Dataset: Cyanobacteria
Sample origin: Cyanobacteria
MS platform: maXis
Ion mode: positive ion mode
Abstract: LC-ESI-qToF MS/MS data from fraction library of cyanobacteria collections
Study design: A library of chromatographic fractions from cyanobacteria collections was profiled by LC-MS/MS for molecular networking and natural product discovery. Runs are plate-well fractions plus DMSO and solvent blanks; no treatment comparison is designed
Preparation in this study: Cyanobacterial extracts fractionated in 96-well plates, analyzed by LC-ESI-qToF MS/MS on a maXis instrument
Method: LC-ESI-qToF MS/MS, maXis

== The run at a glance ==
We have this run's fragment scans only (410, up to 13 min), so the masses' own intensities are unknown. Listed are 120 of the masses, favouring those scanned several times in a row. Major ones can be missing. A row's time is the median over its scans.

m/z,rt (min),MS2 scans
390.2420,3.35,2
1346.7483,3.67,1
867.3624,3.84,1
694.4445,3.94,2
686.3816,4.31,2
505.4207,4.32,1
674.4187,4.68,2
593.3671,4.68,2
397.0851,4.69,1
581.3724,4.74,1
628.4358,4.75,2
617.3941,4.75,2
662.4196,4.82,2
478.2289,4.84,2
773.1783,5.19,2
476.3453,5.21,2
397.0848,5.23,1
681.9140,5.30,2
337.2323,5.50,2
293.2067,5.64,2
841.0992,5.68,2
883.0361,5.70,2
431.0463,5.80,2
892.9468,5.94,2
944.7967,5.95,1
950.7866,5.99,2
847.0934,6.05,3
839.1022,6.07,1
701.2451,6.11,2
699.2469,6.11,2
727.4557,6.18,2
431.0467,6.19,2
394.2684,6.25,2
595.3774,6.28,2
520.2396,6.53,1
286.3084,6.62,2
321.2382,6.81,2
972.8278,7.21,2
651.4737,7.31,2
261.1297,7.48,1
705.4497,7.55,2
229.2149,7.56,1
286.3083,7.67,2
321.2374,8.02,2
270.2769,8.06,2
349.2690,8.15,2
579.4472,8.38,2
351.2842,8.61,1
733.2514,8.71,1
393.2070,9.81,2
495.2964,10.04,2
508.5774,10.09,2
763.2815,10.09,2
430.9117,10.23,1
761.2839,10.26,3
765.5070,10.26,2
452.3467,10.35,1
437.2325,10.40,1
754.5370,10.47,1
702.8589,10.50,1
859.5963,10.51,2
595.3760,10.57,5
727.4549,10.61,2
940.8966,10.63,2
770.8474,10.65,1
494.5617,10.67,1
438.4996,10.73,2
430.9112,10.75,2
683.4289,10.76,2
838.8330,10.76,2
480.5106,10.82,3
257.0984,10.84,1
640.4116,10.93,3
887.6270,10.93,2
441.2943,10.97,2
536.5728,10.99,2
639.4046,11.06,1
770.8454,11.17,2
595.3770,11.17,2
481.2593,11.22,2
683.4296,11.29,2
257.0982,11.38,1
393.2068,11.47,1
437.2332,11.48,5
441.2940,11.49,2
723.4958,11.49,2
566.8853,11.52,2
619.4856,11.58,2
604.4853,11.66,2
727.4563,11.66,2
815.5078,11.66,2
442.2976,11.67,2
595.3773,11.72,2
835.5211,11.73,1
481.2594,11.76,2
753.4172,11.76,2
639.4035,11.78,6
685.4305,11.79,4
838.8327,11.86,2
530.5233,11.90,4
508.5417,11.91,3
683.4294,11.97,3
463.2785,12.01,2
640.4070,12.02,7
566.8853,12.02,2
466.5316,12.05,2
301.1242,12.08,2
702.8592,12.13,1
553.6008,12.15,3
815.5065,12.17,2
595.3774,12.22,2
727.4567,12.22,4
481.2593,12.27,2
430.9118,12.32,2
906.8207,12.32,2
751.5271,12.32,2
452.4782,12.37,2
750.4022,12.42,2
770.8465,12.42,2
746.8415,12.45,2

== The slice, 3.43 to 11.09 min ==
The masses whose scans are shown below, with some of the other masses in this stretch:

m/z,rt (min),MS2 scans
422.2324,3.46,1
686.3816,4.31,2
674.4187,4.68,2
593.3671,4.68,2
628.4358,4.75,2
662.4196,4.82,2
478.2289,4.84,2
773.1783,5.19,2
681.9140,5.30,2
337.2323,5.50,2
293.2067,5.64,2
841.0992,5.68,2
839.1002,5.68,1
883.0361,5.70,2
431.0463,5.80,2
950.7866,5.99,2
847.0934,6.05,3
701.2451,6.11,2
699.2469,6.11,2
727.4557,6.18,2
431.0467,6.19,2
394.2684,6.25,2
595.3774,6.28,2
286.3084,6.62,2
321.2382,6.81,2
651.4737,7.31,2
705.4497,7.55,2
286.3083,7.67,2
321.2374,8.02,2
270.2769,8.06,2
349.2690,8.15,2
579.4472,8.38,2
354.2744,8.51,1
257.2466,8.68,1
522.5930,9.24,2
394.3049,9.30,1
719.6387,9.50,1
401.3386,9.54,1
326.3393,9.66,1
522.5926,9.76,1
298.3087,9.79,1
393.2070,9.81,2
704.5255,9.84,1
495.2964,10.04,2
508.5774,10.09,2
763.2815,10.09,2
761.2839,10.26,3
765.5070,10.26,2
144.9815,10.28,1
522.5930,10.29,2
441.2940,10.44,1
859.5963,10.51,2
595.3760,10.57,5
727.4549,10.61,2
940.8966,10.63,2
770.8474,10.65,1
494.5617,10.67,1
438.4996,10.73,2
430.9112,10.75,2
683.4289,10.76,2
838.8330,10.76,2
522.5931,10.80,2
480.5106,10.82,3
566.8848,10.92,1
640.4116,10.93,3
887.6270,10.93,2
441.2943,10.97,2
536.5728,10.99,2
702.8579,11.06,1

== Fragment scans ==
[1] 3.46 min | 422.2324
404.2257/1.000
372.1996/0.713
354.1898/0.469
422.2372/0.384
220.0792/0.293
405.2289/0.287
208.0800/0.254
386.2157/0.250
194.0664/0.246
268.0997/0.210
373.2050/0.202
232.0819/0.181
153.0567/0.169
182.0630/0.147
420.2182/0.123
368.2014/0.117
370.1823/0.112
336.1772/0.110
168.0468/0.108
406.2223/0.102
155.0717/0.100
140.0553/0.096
Tentative composition C23H36NO4S+.
Fragment ions:
153.0567: C5H13O3S+
155.0717: C8H11O3+
168.0468: C8H10NOS+
182.0630: C9H12NOS+
208.0800: C11H14NOS+
220.0792: C12H14NOS+
268.0997: C13H18NO3S+
336.1772: C22H26NS+
354.1898: C22H28NOS+
370.1823: C22H28NO2S+
372.1996: C22H30NO2S+
386.2157: C23H32NO2S+ (loss of 2 H2O)
404.2257: C23H34NO3S+ (loss of H2O)
422.2372: C23H36NO4S+ (precursor)

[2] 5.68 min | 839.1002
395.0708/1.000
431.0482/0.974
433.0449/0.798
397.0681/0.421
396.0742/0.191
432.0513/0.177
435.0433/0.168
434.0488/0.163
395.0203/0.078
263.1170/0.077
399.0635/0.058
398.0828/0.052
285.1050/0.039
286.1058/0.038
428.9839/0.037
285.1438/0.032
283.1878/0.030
Tentative composition C34H46Cl6N4NaO2S2+.

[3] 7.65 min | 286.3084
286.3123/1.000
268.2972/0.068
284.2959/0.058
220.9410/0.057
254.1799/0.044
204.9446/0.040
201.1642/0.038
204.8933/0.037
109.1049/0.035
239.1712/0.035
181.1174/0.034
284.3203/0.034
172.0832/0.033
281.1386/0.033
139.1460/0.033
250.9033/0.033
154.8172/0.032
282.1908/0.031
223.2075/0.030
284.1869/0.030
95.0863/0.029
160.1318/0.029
Tentative composition C18H40NO+. A better scan would help confirm this.

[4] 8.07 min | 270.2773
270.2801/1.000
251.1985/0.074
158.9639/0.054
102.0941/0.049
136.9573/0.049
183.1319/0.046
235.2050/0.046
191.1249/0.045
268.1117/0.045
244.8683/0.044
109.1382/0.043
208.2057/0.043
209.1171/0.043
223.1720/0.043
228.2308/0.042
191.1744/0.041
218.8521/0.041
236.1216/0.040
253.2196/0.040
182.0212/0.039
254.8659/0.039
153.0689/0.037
Tentative composition C17H36NO+. A better scan would help confirm this.

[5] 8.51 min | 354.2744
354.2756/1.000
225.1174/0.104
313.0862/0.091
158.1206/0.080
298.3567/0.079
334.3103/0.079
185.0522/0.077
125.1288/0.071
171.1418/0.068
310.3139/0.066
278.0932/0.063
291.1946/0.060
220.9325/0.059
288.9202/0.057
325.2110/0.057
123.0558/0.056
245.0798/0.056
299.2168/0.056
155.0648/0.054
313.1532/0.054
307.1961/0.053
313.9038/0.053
Tentative composition C22H37NNaO+. Another ion of the same compound would help confirm this.

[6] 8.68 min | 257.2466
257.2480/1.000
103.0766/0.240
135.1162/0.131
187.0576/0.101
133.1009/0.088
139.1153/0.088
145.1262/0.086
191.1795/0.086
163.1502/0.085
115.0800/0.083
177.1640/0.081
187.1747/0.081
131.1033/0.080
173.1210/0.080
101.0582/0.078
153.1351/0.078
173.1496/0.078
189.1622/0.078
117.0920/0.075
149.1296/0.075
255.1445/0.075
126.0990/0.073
Tentative composition C16H33O2+.

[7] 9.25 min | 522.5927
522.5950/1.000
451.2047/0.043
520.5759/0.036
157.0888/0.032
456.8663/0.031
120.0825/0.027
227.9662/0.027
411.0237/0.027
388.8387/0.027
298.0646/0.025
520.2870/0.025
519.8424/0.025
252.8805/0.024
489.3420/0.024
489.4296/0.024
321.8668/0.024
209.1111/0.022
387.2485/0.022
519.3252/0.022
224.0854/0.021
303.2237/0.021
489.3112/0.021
Tentative composition C36H76N+. A better scan would help confirm this.

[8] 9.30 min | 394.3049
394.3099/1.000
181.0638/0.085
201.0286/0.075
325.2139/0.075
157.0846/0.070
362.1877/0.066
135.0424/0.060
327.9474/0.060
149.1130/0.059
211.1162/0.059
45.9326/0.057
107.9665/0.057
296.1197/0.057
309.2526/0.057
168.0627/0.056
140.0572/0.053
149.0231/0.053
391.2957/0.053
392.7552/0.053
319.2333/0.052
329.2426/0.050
Tentative composition C25H41NNaO+. Another ion of the same compound would help confirm this.

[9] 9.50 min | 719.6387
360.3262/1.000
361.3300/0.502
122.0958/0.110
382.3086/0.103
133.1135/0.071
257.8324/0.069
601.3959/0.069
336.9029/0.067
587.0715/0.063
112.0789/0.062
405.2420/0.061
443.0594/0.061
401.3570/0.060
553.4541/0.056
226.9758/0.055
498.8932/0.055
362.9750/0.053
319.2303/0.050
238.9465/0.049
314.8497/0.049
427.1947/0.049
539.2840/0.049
Tentative composition C48H83N2O2+. A better scan would help confirm this.
Fragment ions:
122.0958: C8H12N+
360.3262: C24H42NO+
382.3086: C26H40NO+
401.3570: C26H45N2O+

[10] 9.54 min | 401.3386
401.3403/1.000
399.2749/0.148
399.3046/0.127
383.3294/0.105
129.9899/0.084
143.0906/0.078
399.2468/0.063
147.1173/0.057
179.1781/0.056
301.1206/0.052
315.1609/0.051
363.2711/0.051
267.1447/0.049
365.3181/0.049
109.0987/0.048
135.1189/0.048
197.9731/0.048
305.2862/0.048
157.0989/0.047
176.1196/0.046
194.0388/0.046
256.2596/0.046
Tentative composition C27H45O2+.

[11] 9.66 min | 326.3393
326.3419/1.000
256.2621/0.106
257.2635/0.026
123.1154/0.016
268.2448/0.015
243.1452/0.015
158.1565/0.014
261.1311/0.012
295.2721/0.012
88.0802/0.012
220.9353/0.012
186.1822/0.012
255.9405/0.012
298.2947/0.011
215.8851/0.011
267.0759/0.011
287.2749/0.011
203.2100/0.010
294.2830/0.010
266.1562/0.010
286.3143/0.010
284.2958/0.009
[M+H]+ of C21H43NO; a weak lead is N-dodecylnonanamide, CCCCCCCCCCCCNC(=O)CCCCCCCC or something close to it.

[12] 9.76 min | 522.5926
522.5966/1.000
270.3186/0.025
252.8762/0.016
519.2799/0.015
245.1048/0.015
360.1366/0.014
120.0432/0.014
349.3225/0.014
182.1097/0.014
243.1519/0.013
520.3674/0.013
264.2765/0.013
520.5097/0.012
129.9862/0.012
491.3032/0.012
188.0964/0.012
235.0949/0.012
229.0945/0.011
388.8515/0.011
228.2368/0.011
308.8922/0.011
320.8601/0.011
Tentative composition C36H76N+. A better scan would help confirm this.

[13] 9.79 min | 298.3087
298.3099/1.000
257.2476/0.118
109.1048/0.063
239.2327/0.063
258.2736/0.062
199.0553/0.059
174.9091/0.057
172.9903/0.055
Tentative composition C19H40NO+. A better scan would help confirm this.

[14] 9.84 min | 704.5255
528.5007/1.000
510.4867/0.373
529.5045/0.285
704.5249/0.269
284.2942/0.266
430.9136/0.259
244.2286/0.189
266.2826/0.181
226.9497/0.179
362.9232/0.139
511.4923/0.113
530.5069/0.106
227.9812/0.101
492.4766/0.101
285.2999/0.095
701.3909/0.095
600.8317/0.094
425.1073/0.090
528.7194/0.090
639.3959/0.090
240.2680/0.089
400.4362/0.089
[M+H]+ of C38H73NO10; a weak lead is Alpha-Galactouronosylceramide II, CCCCCCCCCCCCCCCC(O)C(COC1OC(C(=O)O)C(O)C(O)C1O)NC(=O)C(O)CCCCCCCCCCCC or something close to it.
Fragment ions:
240.2680: C16H34N+
244.2286: C14H30NO2+
266.2826: C18H36N+
284.2942: C18H38NO+
492.4766: C32H62NO2+
510.4867: C32H64NO3+
528.5007: C32H66NO4+
704.5249: C38H74NO10+ (precursor)

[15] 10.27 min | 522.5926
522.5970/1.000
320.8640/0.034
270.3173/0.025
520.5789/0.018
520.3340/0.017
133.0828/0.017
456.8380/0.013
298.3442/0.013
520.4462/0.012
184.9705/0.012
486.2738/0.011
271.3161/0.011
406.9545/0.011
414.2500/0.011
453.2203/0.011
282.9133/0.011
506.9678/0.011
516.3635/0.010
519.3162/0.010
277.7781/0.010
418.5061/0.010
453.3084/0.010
Tentative composition C36H76N+. A better scan would help confirm this.

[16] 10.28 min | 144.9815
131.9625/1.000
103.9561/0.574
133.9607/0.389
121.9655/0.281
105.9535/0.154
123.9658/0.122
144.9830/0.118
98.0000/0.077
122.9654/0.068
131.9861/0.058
Reads as inorganic or metal-containing ion.

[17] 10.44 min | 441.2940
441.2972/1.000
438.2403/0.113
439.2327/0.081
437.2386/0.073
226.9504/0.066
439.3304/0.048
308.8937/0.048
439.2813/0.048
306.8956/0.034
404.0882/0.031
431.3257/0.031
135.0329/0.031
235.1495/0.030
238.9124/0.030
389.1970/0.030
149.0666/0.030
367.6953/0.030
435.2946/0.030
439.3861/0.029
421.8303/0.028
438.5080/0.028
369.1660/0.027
Tentative composition C26H42NaO4+. A better scan would help confirm this.

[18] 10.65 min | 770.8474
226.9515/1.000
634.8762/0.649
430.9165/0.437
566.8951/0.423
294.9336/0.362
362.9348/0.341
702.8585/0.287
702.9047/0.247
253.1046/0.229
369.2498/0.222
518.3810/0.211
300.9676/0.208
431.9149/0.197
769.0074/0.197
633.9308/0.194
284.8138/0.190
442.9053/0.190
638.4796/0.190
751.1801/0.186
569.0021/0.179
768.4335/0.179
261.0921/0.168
Reads as salt cluster ion. A better scan would help confirm this.

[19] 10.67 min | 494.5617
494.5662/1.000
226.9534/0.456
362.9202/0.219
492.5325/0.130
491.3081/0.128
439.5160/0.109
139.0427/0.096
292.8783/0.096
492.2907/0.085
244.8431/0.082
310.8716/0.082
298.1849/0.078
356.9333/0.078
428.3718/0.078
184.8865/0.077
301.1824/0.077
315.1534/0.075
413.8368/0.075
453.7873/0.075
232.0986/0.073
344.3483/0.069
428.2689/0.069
Tentative composition C34H72N+. A better scan would help confirm this. Much of the strong signal is not assigned to this ion.

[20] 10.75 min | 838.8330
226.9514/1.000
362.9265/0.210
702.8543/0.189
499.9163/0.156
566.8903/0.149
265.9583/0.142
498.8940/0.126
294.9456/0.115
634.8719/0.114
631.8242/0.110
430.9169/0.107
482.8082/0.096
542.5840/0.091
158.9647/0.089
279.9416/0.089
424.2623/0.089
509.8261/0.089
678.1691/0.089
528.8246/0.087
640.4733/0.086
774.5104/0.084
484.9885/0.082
Reads as salt cluster ion. A better scan would help confirm this.

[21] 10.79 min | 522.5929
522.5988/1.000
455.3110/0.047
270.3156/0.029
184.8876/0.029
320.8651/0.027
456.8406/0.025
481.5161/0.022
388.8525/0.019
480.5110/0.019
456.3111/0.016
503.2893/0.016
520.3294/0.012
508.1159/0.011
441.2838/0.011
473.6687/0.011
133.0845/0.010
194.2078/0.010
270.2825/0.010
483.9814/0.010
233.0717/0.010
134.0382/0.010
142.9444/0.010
Tentative composition C36H76N+. A better scan would help confirm this.

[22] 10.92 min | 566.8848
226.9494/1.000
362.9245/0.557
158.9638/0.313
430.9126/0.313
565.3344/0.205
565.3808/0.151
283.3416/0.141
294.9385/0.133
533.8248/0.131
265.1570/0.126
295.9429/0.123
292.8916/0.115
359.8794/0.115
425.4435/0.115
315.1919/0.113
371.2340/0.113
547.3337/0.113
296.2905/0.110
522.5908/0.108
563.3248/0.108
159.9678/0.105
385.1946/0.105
Reads as salt cluster ion. A better scan would help confirm this.

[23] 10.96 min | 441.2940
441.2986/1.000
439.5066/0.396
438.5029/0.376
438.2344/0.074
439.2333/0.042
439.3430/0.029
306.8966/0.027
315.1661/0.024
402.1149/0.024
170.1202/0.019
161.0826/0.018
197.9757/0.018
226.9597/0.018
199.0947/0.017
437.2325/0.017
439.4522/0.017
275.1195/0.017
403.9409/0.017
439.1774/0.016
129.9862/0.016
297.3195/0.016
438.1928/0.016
Tentative composition C26H42NaO4+. A better scan would help confirm this.

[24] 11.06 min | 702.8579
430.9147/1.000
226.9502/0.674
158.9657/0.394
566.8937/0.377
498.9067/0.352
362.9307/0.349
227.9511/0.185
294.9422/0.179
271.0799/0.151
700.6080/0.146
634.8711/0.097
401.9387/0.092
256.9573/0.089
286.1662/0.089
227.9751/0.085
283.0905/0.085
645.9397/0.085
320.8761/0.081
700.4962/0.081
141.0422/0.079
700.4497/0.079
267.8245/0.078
Likely salt cluster ion: C10H6O16F6Na9+. A better scan would help confirm this.

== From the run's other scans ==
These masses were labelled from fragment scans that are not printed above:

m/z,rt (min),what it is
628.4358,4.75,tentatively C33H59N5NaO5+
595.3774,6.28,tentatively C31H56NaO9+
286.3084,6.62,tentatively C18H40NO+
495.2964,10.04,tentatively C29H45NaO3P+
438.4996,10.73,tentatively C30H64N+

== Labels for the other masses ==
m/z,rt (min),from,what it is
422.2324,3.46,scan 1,tentatively C23H36NO4S+
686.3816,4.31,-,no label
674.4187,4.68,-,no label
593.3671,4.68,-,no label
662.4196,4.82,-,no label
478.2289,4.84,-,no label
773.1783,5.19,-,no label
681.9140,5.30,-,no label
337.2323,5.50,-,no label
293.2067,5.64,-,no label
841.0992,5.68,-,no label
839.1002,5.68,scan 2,tentatively C34H46Cl6N4NaO2S2+
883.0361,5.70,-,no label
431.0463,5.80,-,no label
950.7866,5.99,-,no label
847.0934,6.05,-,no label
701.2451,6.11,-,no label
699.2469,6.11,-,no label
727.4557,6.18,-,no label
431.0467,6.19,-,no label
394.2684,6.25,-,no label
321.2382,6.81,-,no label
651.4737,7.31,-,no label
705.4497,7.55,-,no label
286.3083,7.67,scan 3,tentatively C18H40NO+
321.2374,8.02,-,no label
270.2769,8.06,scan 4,tentatively C17H36NO+
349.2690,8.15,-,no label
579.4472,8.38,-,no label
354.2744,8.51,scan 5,tentatively C22H37NNaO+
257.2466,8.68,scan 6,tentatively C16H33O2+
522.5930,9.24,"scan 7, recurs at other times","tentatively C36H76N+ (perhaps background, or a peak's tail)"
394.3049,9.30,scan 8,tentatively C25H41NNaO+
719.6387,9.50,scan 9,tentatively C48H83N2O2+
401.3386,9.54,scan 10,tentatively C27H45O2+
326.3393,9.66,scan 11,"tentatively N-dodecylnonanamide or an isomer, C21H43NO [M+H]+, usually a lab contaminant"
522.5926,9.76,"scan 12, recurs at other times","tentatively C36H76N+ (perhaps background, or a peak's tail)"
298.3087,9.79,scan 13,tentatively C19H40NO+
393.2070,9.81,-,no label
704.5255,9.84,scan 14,"tentatively Alpha-Galactouronosylceramide II or an isomer, C38H73NO10 [M+H]+"
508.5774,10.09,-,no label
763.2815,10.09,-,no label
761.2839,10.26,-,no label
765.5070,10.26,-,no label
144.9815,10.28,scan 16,probably an inorganic or metal-containing ion
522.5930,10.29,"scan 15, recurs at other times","tentatively C36H76N+ (perhaps background, or a peak's tail)"
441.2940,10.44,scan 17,tentatively C26H42NaO4+
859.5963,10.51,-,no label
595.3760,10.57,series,"probably a PEG-type polymer or detergent, in a series with steps of C2H4O"
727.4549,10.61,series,"probably a PEG-type polymer or detergent, in a series with steps of C2H4O"
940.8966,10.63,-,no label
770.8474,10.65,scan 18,probably a salt cluster ion
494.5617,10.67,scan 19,tentatively C34H72N+ (the spectrum may be mixed)
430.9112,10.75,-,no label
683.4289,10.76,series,"probably a PEG-type polymer or detergent, in a series with steps of C2H4O"
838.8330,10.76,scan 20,probably a salt cluster ion
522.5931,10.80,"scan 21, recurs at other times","tentatively C36H76N+ (perhaps background, or a peak's tail)"
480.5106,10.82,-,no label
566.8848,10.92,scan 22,probably a salt cluster ion
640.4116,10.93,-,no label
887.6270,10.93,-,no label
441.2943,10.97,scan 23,tentatively C26H42NaO4+
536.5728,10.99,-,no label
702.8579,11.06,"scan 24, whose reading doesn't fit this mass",no label